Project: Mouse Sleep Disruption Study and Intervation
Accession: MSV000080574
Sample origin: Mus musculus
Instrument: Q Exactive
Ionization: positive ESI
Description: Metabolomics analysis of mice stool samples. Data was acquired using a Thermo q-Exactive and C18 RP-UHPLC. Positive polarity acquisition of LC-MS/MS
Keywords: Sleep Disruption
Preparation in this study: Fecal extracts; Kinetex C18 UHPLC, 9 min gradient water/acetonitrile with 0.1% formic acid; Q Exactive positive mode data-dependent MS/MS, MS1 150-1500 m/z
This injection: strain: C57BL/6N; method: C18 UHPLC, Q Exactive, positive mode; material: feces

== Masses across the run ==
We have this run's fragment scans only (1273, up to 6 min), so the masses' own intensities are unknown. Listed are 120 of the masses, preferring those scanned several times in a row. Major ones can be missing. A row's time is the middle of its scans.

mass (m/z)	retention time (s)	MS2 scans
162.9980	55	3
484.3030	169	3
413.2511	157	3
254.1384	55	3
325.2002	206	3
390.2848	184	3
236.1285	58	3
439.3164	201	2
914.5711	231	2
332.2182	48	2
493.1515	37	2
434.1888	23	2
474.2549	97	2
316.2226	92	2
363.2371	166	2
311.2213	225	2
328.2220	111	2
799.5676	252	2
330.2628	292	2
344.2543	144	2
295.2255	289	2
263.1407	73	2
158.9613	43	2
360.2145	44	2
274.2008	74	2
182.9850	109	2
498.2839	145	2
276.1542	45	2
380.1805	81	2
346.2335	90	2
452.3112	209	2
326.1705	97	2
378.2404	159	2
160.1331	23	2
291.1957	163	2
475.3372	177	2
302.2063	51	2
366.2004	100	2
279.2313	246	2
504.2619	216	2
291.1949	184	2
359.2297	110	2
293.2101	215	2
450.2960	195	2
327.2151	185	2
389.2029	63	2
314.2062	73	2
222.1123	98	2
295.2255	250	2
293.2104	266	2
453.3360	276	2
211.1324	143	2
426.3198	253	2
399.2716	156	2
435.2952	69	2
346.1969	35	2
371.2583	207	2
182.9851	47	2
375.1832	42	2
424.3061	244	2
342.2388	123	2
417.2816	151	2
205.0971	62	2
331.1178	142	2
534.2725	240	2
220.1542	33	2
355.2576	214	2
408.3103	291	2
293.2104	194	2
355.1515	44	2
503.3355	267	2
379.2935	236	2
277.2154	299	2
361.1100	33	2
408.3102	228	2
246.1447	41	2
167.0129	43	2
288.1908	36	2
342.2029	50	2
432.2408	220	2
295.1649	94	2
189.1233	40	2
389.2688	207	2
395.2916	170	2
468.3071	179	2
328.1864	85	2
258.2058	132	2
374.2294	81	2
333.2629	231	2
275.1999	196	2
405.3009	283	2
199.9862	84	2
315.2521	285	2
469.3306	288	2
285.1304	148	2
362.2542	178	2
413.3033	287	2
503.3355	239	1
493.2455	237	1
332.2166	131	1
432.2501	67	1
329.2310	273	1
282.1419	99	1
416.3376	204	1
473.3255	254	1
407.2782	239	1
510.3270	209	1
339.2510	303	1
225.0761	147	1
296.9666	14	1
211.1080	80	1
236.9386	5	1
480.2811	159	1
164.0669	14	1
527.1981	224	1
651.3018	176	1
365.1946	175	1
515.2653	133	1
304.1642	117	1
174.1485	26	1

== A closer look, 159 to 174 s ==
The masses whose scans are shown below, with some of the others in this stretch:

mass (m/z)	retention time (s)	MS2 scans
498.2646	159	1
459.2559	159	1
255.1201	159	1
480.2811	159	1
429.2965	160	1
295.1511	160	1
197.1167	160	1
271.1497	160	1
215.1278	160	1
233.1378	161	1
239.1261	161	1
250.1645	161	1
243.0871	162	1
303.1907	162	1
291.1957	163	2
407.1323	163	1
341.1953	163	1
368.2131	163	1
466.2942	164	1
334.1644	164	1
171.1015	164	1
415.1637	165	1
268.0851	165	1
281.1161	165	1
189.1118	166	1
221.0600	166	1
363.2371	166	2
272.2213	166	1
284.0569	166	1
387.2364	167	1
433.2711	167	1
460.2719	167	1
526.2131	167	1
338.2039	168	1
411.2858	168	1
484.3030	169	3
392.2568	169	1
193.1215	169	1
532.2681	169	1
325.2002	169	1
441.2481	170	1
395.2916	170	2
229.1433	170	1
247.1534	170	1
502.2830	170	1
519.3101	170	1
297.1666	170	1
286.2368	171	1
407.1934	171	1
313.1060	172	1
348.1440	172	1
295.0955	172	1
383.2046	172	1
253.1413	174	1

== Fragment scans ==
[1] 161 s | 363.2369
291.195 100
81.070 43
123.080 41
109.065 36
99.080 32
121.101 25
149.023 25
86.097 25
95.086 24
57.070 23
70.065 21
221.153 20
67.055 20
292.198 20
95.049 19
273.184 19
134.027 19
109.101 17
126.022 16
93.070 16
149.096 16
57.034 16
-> Low-mass fragments fit 109.101 C8H13+, 95.086 C7H11+, 93.070 C7H9+, 86.097 C5H12N+, 81.070 C6H9+, 70.065 C4H8N+, 67.055 C5H7+, 57.070 C4H9+, 57.034 C3H5O+. Often a marker: 86.097 (leucine or isoleucine immonium), 70.065 (proline immonium); isomers are possible.

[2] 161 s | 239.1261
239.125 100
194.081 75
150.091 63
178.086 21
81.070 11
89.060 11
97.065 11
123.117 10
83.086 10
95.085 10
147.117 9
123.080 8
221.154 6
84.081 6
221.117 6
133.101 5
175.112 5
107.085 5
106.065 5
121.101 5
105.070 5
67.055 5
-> Low-mass fragments fit 147.117 C11H15+, 133.101 C10H13+, 123.117 C9H15+, 107.085 C8H11+, 106.065 C7H8N+, 105.070 C8H9+, 95.085 C7H11+, 89.060 C4H9O2+, 84.081 C5H10N+, 83.086 C6H11+, 81.070 C6H9+, 67.055 C5H7+.

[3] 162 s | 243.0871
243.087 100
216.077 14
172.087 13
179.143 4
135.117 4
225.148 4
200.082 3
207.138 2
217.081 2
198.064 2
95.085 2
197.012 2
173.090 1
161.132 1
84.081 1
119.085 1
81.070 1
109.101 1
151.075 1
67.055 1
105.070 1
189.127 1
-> Tentatively lumichrome, Cc1cc2nc3[nH]c(=O)[nH]c(=O)c3nc2cc1C or a related isomer (C12H10N4O2, [M+H]+). Confidence 0.64.
Fragment ions: 67.055 C5H7+ | 105.070 C8H9+ | 119.085 C9H11+ | 172.087 C10H10N3+ loss of C2HNO2 | 200.082 C11H10N3O+ loss of HNCO | 216.077 C11H10N3O2+ loss of HCN | 243.087 C12H11N4O2+ (precursor)

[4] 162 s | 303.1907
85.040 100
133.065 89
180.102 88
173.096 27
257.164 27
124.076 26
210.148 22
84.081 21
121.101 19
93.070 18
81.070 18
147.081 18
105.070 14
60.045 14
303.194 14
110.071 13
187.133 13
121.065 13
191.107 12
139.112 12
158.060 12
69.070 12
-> Low-mass fragments fit 105.070 C8H9+, 93.070 C7H9+, 85.040 C3H5N2O+, 84.081 C5H10N+, 81.070 C6H9+, 69.070 C5H9+, 60.045 C2H6NO+. Often a marker: 84.081 (lysine or pipecolate immonium); isomers are possible. Candidate ion formulas, none certain: C14H27N2O5+, score 0.13.

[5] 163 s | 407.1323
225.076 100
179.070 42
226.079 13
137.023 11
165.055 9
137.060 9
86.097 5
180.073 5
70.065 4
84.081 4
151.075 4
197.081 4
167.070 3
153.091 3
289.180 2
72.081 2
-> Ion formula probably C20H23O9+. Confidence 0.66.
Fragment ions: 137.023 C7H5O3+ | 137.060 C8H9O2+ | 165.055 C9H9O3+ | 179.070 C10H11O3+ | 225.076 C11H13O5+

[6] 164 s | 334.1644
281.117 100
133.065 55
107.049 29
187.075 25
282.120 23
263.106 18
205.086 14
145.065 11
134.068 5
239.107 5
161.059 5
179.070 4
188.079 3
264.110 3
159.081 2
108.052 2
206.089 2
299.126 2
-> Ion C18H24NO5+, likely [M+NH4]+ of C18H20O5; structure open. Confidence 0.98.
Fragment ions: 107.049 C7H7O+ | 133.065 C9H9O+ | 145.065 C10H9O+ | 161.059 C10H9O2+ | 187.075 C12H11O2+ | 205.086 C12H13O3+ | 239.107 C16H15O2+ | 263.106 C18H15O2+ | 281.117 C18H17O3+ loss of 2 H2O + NH3

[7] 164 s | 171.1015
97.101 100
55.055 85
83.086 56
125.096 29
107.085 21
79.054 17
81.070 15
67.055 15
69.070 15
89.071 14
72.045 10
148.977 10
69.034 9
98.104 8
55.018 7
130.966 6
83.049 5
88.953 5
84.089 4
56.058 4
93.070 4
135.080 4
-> Ion formula C9H15O3+; adduct and structure open. Confidence 1.00. Class: Lactones.
Fragment ions: 55.018 C3H3O+ | 55.055 C4H7+ | 67.055 C5H7+ | 69.034 C4H5O+ | 69.070 C5H9+ | 79.054 C6H7+ loss of C3H8O3 | 81.070 C6H9+ loss of C3H6O3 | 83.049 C5H7O+ loss of C4H8O2 | 83.086 C6H11+ loss of C3H4O3 | 97.101 C7H13+ loss of C2H2O3 | 107.085 C8H11+ loss of CH2O2 + H2O | 125.096 C8H13O+ loss of CH2O2

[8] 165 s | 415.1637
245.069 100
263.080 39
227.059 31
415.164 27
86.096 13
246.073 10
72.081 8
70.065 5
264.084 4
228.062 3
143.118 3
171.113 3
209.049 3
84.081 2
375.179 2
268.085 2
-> Low-mass fragments fit 86.096 C5H12N+, 72.081 C4H10N+, 70.065 C4H8N+.

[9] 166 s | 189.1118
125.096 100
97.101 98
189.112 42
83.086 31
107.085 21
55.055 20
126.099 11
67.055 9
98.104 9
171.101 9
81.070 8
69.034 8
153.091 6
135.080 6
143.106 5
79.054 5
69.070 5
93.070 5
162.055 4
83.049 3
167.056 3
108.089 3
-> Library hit: Azelaic acid; C9H16O4; [M+H]+; O=C(O)CCCCCCCC(=O)O. In shorthand, FA 9:1;O2. Isomers are not excluded. Belongs to Lipids and lipid-like molecules > Fatty Acyls.
Fragment ions: 55.055 C4H7+ | 67.055 C5H7+ | 69.034 C4H5O+ | 69.070 C5H9+ | 79.054 C6H7+ | 81.070 C6H9+ | 83.049 C5H7O+ | 83.086 C6H11+ | 93.070 C7H9+ | 97.101 C7H13+ loss of C2H4O4 | 107.085 C8H11+ | 125.096 C8H13O+ loss of CH2O2 + H2O | 135.080 C9H11O+ loss of 3 H2O | 143.106 C8H15O2+ loss of CH2O2 | 153.091 C9H13O2+ loss of 2 H2O | 171.101 C9H15O3+ loss of H2O | 189.112 C9H17O4+ (precursor)

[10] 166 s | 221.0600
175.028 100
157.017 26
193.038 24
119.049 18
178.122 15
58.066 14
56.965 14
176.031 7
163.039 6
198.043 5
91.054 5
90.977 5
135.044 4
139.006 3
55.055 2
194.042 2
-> Low-mass fragments fit 58.066 C3H8N+.

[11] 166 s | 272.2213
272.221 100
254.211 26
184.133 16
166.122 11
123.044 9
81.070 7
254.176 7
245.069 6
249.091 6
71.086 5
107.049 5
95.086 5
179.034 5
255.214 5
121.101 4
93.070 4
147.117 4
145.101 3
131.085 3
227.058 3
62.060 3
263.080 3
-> Ion formula C15H30NO3+; adduct and structure open. Confidence 0.93.
Fragment ions: 62.060 C2H8NO+ | 71.086 C5H11+ | 81.070 C6H9+ | 93.070 C7H9+ | 95.086 C7H11+ | 107.049 C7H7O+ | 123.044 C7H7O2+ | 131.085 C10H11+ | 145.101 C11H13+ | 147.117 C11H15+ | 184.133 C10H18NO2+ loss of C5H12O | 254.211 C15H28NO2+ loss of H2O | 272.221 C15H30NO3+ (precursor)
Chance of each structure for C15H29NO3 [M+H]+: CCC(C)CN(CC)CC1(O)CCC(C(=O)O)CC1: 10% | something else: 90%

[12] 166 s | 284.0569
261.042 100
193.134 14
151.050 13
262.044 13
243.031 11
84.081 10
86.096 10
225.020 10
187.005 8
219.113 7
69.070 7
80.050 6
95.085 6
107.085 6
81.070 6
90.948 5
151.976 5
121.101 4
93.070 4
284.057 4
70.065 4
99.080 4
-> Low-mass fragments fit 107.085 C8H11+, 95.085 C7H11+, 84.081 C5H10N+, 81.070 C6H9+, 80.050 C5H6N+, 69.070 C5H9+.

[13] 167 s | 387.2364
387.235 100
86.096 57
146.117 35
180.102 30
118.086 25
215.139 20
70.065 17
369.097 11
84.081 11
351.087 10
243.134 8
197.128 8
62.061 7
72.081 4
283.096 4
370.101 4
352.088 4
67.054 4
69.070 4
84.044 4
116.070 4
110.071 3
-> Low-mass fragments fit 118.086 C5H12NO2+, 116.070 C5H10NO2+, 86.096 C5H12N+, 84.081 C5H10N+, 84.044 C4H6NO+, 72.081 C4H10N+, 70.065 C4H8N+, 69.070 C5H9+, 67.054 C5H7+, 62.061 C2H8NO+. Often a marker: 86.096 (leucine or isoleucine immonium), 84.081 (lysine or pipecolate immonium), 70.065 (proline immonium); isomers are possible.

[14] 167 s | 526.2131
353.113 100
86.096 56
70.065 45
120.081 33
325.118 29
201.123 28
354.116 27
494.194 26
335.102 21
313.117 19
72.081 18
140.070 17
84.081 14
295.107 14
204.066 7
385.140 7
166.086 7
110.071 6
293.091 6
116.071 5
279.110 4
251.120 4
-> Ion formula probably C27H32N3O8+. Confidence 0.53.
Fragment ions: 70.065 C4H8N+ | 72.081 C4H10N+ | 84.081 C5H10N+ | 86.096 C5H12N+ | 110.071 C5H8N3+ | 116.071 C5H10NO2+ | 120.081 C8H10N+ | 140.070 C7H10NO2+ | 166.086 C9H12NO2+ | 201.123 C9H17N2O3+ | 204.066 C11H10NO3+ | 293.091 C17H13N2O3+ | 295.107 C17H15N2O3+ | 313.117 C17H17N2O4+ | 325.118 C18H17N2O4+ | 335.102 C19H15N2O4+ | 353.113 C19H17N2O5+ | 385.140 C20H21N2O6+ | 494.194 C26H28N3O7+ loss of CH4O

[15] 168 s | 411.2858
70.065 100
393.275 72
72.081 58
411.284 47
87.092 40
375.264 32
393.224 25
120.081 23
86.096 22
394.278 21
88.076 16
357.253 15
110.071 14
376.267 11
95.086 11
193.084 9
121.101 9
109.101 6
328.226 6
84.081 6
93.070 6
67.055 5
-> Ion C22H39N2O5+, likely [M+H]+ of C22H38N2O5; structure open. Confidence 0.81.
Fragment ions: 67.055 C5H7+ | 70.065 C4H8N+ | 72.081 C4H10N+ | 84.081 C5H10N+ | 86.096 C5H12N+ | 87.092 C4H11N2+ | 88.076 C4H10NO+ | 93.070 C7H9+ | 95.086 C7H11+ | 109.101 C8H13+ | 120.081 C8H10N+ | 328.226 C21H30NO2+ | 357.253 C22H33N2O2+ loss of 3 H2O | 375.264 C22H35N2O3+ loss of 2 H2O | 393.275 C22H37N2O4+ loss of H2O | 411.284 C22H39N2O5+ (precursor)

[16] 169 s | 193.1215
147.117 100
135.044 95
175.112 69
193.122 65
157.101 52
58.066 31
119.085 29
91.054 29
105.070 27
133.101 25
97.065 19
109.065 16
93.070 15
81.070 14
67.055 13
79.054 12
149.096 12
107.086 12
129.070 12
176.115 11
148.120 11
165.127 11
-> Ion formula C12H17O2+; adduct and structure open. Confidence 1.00.
Fragment ions: 67.055 C5H7+ | 79.054 C6H7+ | 81.070 C6H9+ | 91.054 C7H7+ | 93.070 C7H9+ | 97.065 C6H9O+ loss of C6H8O | 105.070 C8H9+ loss of C4H8O2 | 107.086 C8H11+ loss of C4H6O2 | 109.065 C7H9O+ loss of C5H8O | 119.085 C9H11+ loss of C3H6O2 | 129.070 C10H9+ | 133.101 C10H13+ loss of C2H4O2 | 135.044 C8H7O2+ loss of C4H10 | 147.117 C11H15+ loss of CH2O2 | 149.096 C10H13O+ loss of C2H4O | 157.101 C12H13+ loss of 2 H2O | 165.127 C11H17O+ loss of CO | 175.112 C12H15O+ loss of H2O | 193.122 C12H17O2+ (precursor)

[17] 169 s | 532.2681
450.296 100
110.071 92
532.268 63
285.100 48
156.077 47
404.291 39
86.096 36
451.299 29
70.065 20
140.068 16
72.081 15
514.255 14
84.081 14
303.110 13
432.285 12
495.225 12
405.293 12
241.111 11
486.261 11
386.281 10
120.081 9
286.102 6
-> Precursor loses CH2O2 to 486.261. Candidate ion formulas, none certain: C24H42N3O8S+, score 0.53. The first would be C24H41N3O8S as [M+H]+. If C24H42N3O8S+: assigned product ions: 514.255 C24H40N3O7S+, 486.261 C23H40N3O6S+, 450.296 C24H40N3O5+, 432.285 C24H38N3O4+, 404.291 C23H38N3O3+, 303.110 C10H23O8S+, 241.111 C9H21O5S+, 156.077 C6H10N3O2+, 120.081 C8H10N+, 110.071 C5H8N3+, 86.096 C5H12N+, 84.081 C5H10N+, 72.081 C4H10N+, 70.065 C4H8N+.

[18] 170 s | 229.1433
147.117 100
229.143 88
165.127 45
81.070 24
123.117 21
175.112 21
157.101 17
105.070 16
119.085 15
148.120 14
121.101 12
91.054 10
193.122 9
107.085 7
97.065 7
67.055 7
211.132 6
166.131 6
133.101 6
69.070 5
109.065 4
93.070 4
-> C12H20O4, [M+H]+: FA 12:2;O2 or an isomer (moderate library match). Only the carbons, unsaturation and extra oxygens of the chain are known. (fatty acid).
Fragment ions: 67.055 C5H7+ | 69.070 C5H9+ | 81.070 C6H9+ | 91.054 C7H7+ | 93.070 C7H9+ | 97.065 C6H9O+ | 105.070 C8H9+ | 107.085 C8H11+ | 109.065 C7H9O+ | 119.085 C9H11+ | 123.117 C9H15+ | 133.101 C10H13+ | 147.117 C11H15+ | 157.101 C12H13+ | 165.127 C11H17O+ loss of CH2O2 + H2O | 175.112 C12H15O+ loss of 3 H2O | 193.122 C12H17O2+ loss of 2 H2O | 229.143 C12H21O4+ (precursor)

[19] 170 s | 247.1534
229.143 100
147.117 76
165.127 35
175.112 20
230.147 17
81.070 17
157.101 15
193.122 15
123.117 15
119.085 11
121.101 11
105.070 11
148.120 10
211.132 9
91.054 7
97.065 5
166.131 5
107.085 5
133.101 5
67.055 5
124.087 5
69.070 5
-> Ion C12H23O5+, likely [M+H]+ of C12H22O5; structure open. Confidence 0.99.
Fragment ions: 67.055 C5H7+ | 69.070 C5H9+ | 81.070 C6H9+ | 91.054 C7H7+ | 97.065 C6H9O+ | 105.070 C8H9+ | 107.085 C8H11+ | 119.085 C9H11+ | 123.117 C9H15+ | 133.101 C10H13+ | 147.117 C11H15+ | 157.101 C12H13+ | 165.127 C11H17O+ | 175.112 C12H15O+ | 193.122 C12H17O2+ loss of 3 H2O | 211.132 C12H19O3+ loss of 2 H2O | 229.143 C12H21O4+ loss of H2O

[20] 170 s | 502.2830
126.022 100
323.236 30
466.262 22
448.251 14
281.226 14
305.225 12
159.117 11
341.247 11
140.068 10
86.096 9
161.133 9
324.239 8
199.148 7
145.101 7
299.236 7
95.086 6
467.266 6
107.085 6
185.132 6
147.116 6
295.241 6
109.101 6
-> Ion C25H44NO7S+, likely [M+H]+ of C25H43NO7S; structure open. Confidence 0.97. Class: Steroids and steroid derivatives.
Fragment ions: 86.096 C5H12N+ | 95.086 C7H11+ | 107.085 C8H11+ | 109.101 C8H13+ | 126.022 C2H8NO3S+ | 145.101 C11H13+ | 147.116 C11H15+ | 159.117 C12H15+ | 161.133 C12H17+ | 185.132 C14H17+ | 199.148 C15H19+ | 295.241 C22H31+ | 299.236 C21H31O+ | 305.225 C23H29+ | 323.236 C23H31O+ | 341.247 C23H33O2+ | 448.251 C25H38NO4S+ loss of 3 H2O | 466.262 C25H40NO5S+ loss of 2 H2O
Chance of each structure for C25H43NO7S [M+H]+: CC(CC(=O)NCCS(=O)(=O)O)C1CCC2C3C(O)C(O)C4CC(O)CCC4(C)C3CCC12C (in silico): 13% | CC(CC(=O)NCCS(=O)(=O)O)C1CCC2C3C(O)CC4CC(O)CCC4(C)C3CC(O)C12C: 6% | CC12CCC(O)CC1CC(O)C1C2CCC2(C)C(C(CO)CC(=O)NCCS(=O)(=O)O)CCC12 (in silico): 3% | something else: 78%

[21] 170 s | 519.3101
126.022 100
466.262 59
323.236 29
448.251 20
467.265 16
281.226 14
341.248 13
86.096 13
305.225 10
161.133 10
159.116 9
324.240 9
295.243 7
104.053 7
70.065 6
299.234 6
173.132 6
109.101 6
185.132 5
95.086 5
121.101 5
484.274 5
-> Comes out with scan 20, and the two masses fit one molecule, C25H43NO7S, as [M+H]+ there and [M+NH4]+ here. The ion is then C25H47N2O7S+.
Fragment ions: 70.065 C4H8N+ | 86.096 C5H12N+ | 95.086 C7H11+ | 104.053 C4H10NS+ | 109.101 C8H13+ | 126.022 C2H8NO3S+ | 159.116 C12H15+ | 161.133 C12H17+ | 173.132 C13H17+ | 185.132 C14H17+ | 281.226 C21H29+ | 295.243 C22H31+ | 299.234 C16H31N2O3+ | 341.248 C23H33O2+ | 448.251 C25H38NO4S+ | 466.262 C25H40NO5S+ loss of 2 H2O + NH3 | 484.274 C25H42NO6S+ loss of H2O + NH3
Chance of each structure for C25H43NO7S [M+NH4]+: CC(CC(=O)NCCS(=O)(=O)O)C1CCC2C3C(O)CC4CC(O)CCC4(C)C3CC(O)C12C: 16% | CC(CC(=O)NCCS(=O)(=O)O)C1CCC2C3C(O)C(O)C4CC(O)CCC4(C)C3CCC12C (in silico): 12% | CC12CCC(O)CC1CC(O)C1C2CC(O)C2(C)C(CCCC(=O)NCCS(=O)(=O)O)CCC12: 4% | something else: 68%

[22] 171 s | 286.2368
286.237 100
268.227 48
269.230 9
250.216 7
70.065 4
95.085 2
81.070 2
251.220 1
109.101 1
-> Ion C16H32NO3+, likely [M+H]+ of C16H31NO3; structure open. Confidence 0.97.
Fragment ions: 70.065 C4H8N+ | 95.085 C7H11+ | 250.216 C16H28NO+ loss of 2 H2O | 268.227 C16H30NO2+ loss of H2O | 286.237 C16H32NO3+ (precursor)
Chance of each structure for C16H31NO3 [M+H]+: CC1NC(CCCCCCCCCC(=O)O)CCC1O (in silico): 14% | something else: 86%

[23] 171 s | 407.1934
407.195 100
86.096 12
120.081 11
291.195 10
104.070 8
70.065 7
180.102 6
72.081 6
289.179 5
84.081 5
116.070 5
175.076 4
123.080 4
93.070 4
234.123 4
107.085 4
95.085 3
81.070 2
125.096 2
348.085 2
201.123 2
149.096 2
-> Ion C22H28N2NaO4+, likely [M+Na]+ of C22H28N2O4; structure open. This ion alone may not settle the call. Confidence 0.85.
Fragment ions: 70.065 C4H8N+ | 72.081 C4H10N+ | 81.070 C6H9+ | 84.081 C5H10N+ | 86.096 C5H12N+ | 93.070 C7H9+ | 95.085 C7H11+ | 104.070 C4H10NO2+ | 107.085 C8H11+ | 116.070 C5H10NO2+ | 120.081 C8H10N+ | 123.080 C8H11O+ | 125.096 C8H13O+ | 149.096 C10H13O+ | 175.076 C11H11O2+ | 180.102 C10H14NO2+ | 201.123 C9H17N2O3+ | 289.179 C18H25O3+ | 291.195 C18H27O3+ | 407.195 C22H28N2NaO4+ (precursor)

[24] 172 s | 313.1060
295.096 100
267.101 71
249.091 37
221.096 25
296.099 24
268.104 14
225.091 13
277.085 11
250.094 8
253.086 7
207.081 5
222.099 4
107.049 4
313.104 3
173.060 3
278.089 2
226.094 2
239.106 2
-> Ion C18H17O5+, likely [M+H]+ of C18H16O5; structure open. Confidence 0.89.
Fragment ions: 107.049 C7H7O+ | 207.081 C15H11O+ | 221.096 C16H13O+ loss of C2H4O4 | 225.091 C15H13O2+ loss of C3H4O3 | 249.091 C17H13O2+ loss of CH2O2 + H2O | 253.086 C16H13O3+ loss of C2H4O2 | 267.101 C17H15O3+ loss of CH2O2 | 277.085 C18H13O3+ loss of 2 H2O | 295.096 C18H15O4+ loss of H2O | 313.104 C18H17O5+ (precursor)

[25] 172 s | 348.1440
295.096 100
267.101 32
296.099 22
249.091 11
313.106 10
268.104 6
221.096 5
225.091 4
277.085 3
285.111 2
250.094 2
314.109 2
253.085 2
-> Ion C18H22NO6+, likely [M+NH4]+ of C18H18O6; structure open. Confidence 0.98.
Fragment ions: 221.096 C16H13O+ | 249.091 C17H13O2+ | 267.101 C17H15O3+ | 295.096 C18H15O4+ loss of 2 H2O + NH3 | 313.106 C18H17O5+ loss of H2O + NH3

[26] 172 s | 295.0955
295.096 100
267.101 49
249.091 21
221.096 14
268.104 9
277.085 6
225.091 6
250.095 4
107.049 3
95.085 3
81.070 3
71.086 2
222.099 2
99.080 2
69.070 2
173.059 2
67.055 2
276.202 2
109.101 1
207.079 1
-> Elutes with scan 24, and the two masses fit one molecule, C18H16O5, as [M+H]+ there and [M+H-H2O]+ here. So this ion is probably C18H15O4+.
Fragment ions: 81.070 C6H9+ | 107.049 C7H7O+ | 221.096 C16H13O+ loss of C2H2O3 | 225.091 C15H13O2+ loss of C3H2O2 | 249.091 C17H13O2+ loss of CH2O2 | 267.101 C17H15O3+ loss of CO | 277.085 C18H13O3+ loss of H2O | 295.096 C18H15O4+ (precursor)

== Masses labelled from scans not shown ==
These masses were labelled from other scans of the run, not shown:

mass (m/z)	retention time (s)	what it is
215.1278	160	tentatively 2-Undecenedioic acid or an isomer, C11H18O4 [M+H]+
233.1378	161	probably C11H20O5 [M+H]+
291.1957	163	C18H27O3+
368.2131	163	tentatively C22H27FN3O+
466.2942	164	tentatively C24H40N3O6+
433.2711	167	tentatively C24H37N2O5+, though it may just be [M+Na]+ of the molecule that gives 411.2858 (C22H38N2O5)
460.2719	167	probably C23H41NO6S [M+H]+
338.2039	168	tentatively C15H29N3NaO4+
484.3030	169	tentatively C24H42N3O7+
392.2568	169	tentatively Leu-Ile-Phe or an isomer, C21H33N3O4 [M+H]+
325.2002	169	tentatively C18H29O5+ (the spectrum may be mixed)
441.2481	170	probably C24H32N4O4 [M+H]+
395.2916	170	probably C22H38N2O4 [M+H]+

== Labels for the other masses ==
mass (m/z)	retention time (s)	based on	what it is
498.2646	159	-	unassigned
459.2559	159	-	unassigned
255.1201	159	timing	probably [M+Na]+ of the molecule that gives 233.1378 (C11H20O5)
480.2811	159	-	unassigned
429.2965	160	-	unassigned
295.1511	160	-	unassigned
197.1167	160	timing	probably [M+H-H2O]+ of the molecule that gives 215.1278 (tentatively 2-Undecenedioic acid or an isomer)
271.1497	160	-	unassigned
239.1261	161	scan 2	unassigned
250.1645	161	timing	probably [M+NH4]+ of the molecule that gives 233.1378 (C11H20O5)
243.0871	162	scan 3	tentatively lumichrome or an isomer, C12H10N4O2 [M+H]+
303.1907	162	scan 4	unassigned
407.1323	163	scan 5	tentatively C20H23O9+
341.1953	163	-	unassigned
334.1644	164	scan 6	probably C18H20O5 [M+NH4]+
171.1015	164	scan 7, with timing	probably [M+H-H2O]+ of the molecule that gives 189.1118 (putatively Azelaic acid)
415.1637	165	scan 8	unassigned
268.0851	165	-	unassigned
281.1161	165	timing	probably [M+H-2H2O]+ of the molecule that gives 334.1644 (C18H20O5)
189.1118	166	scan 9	putatively Azelaic acid, C9H16O4 [M+H]+
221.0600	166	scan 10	unassigned
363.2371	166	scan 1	unassigned
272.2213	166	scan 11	C15H30NO3+
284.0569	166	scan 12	unassigned
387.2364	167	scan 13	unassigned
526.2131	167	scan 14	tentatively C27H32N3O8+
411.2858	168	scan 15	probably C22H38N2O5 [M+H]+
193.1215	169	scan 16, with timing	probably [M+H-2H2O]+ of the molecule that gives 229.1433 (tentatively FA 12:2;O2 or an isomer)
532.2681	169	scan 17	unassigned
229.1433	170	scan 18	tentatively FA 12:2;O2 or an isomer, C12H20O4 [M+H]+
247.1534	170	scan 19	probably C12H22O5 [M+H]+
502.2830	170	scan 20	probably C25H43NO7S [M+H]+
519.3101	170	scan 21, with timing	probably [M+NH4]+ of the molecule that gives 502.2830 (C25H43NO7S)
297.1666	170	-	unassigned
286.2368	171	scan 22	probably C16H31NO3 [M+H]+
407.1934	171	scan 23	probably C22H28N2O4 [M+Na]+
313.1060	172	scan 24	probably C18H16O5 [M+H]+
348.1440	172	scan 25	probably C18H18O6 [M+NH4]+
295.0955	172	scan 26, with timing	probably [M+H-H2O]+ of the molecule that gives 313.1060 (C18H16O5)
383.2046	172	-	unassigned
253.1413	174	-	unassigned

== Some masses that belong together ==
- At 160 s, 2 masses probably come from one molecule, tentatively 2-Undecenedioic acid or an isomer (C11H18O4): 215.1278 [M+H]+ and 197.1167 [M+H-H2O]+.
- At 161 s, 3 masses probably come from one molecule, C11H20O5: 233.1378 [M+H]+, 255.1201 [M+Na]+ and 250.1645 [M+NH4]+.
- At 164 s, 2 masses probably come from one molecule, C18H20O5: 334.1644 [M+NH4]+ and 281.1161 [M+H-2H2O]+.
- At 166 s, 2 masses probably come from one molecule, putatively Azelaic acid (C9H16O4): 189.1118 [M+H]+ and 171.1015 [M+H-H2O]+.
- At 170 s, 2 masses probably come from one molecule, tentatively FA 12:2;O2 or an isomer (C12H20O4): 229.1433 [M+H]+ and 193.1215 [M+H-2H2O]+.
- At 170 s, 2 masses probably come from one molecule, C25H43NO7S: 502.2830 [M+H]+ and 519.3101 [M+NH4]+.
- At 172 s, 2 masses probably come from one molecule, C18H16O5: 313.1060 [M+H]+ and 295.0955 [M+H-H2O]+.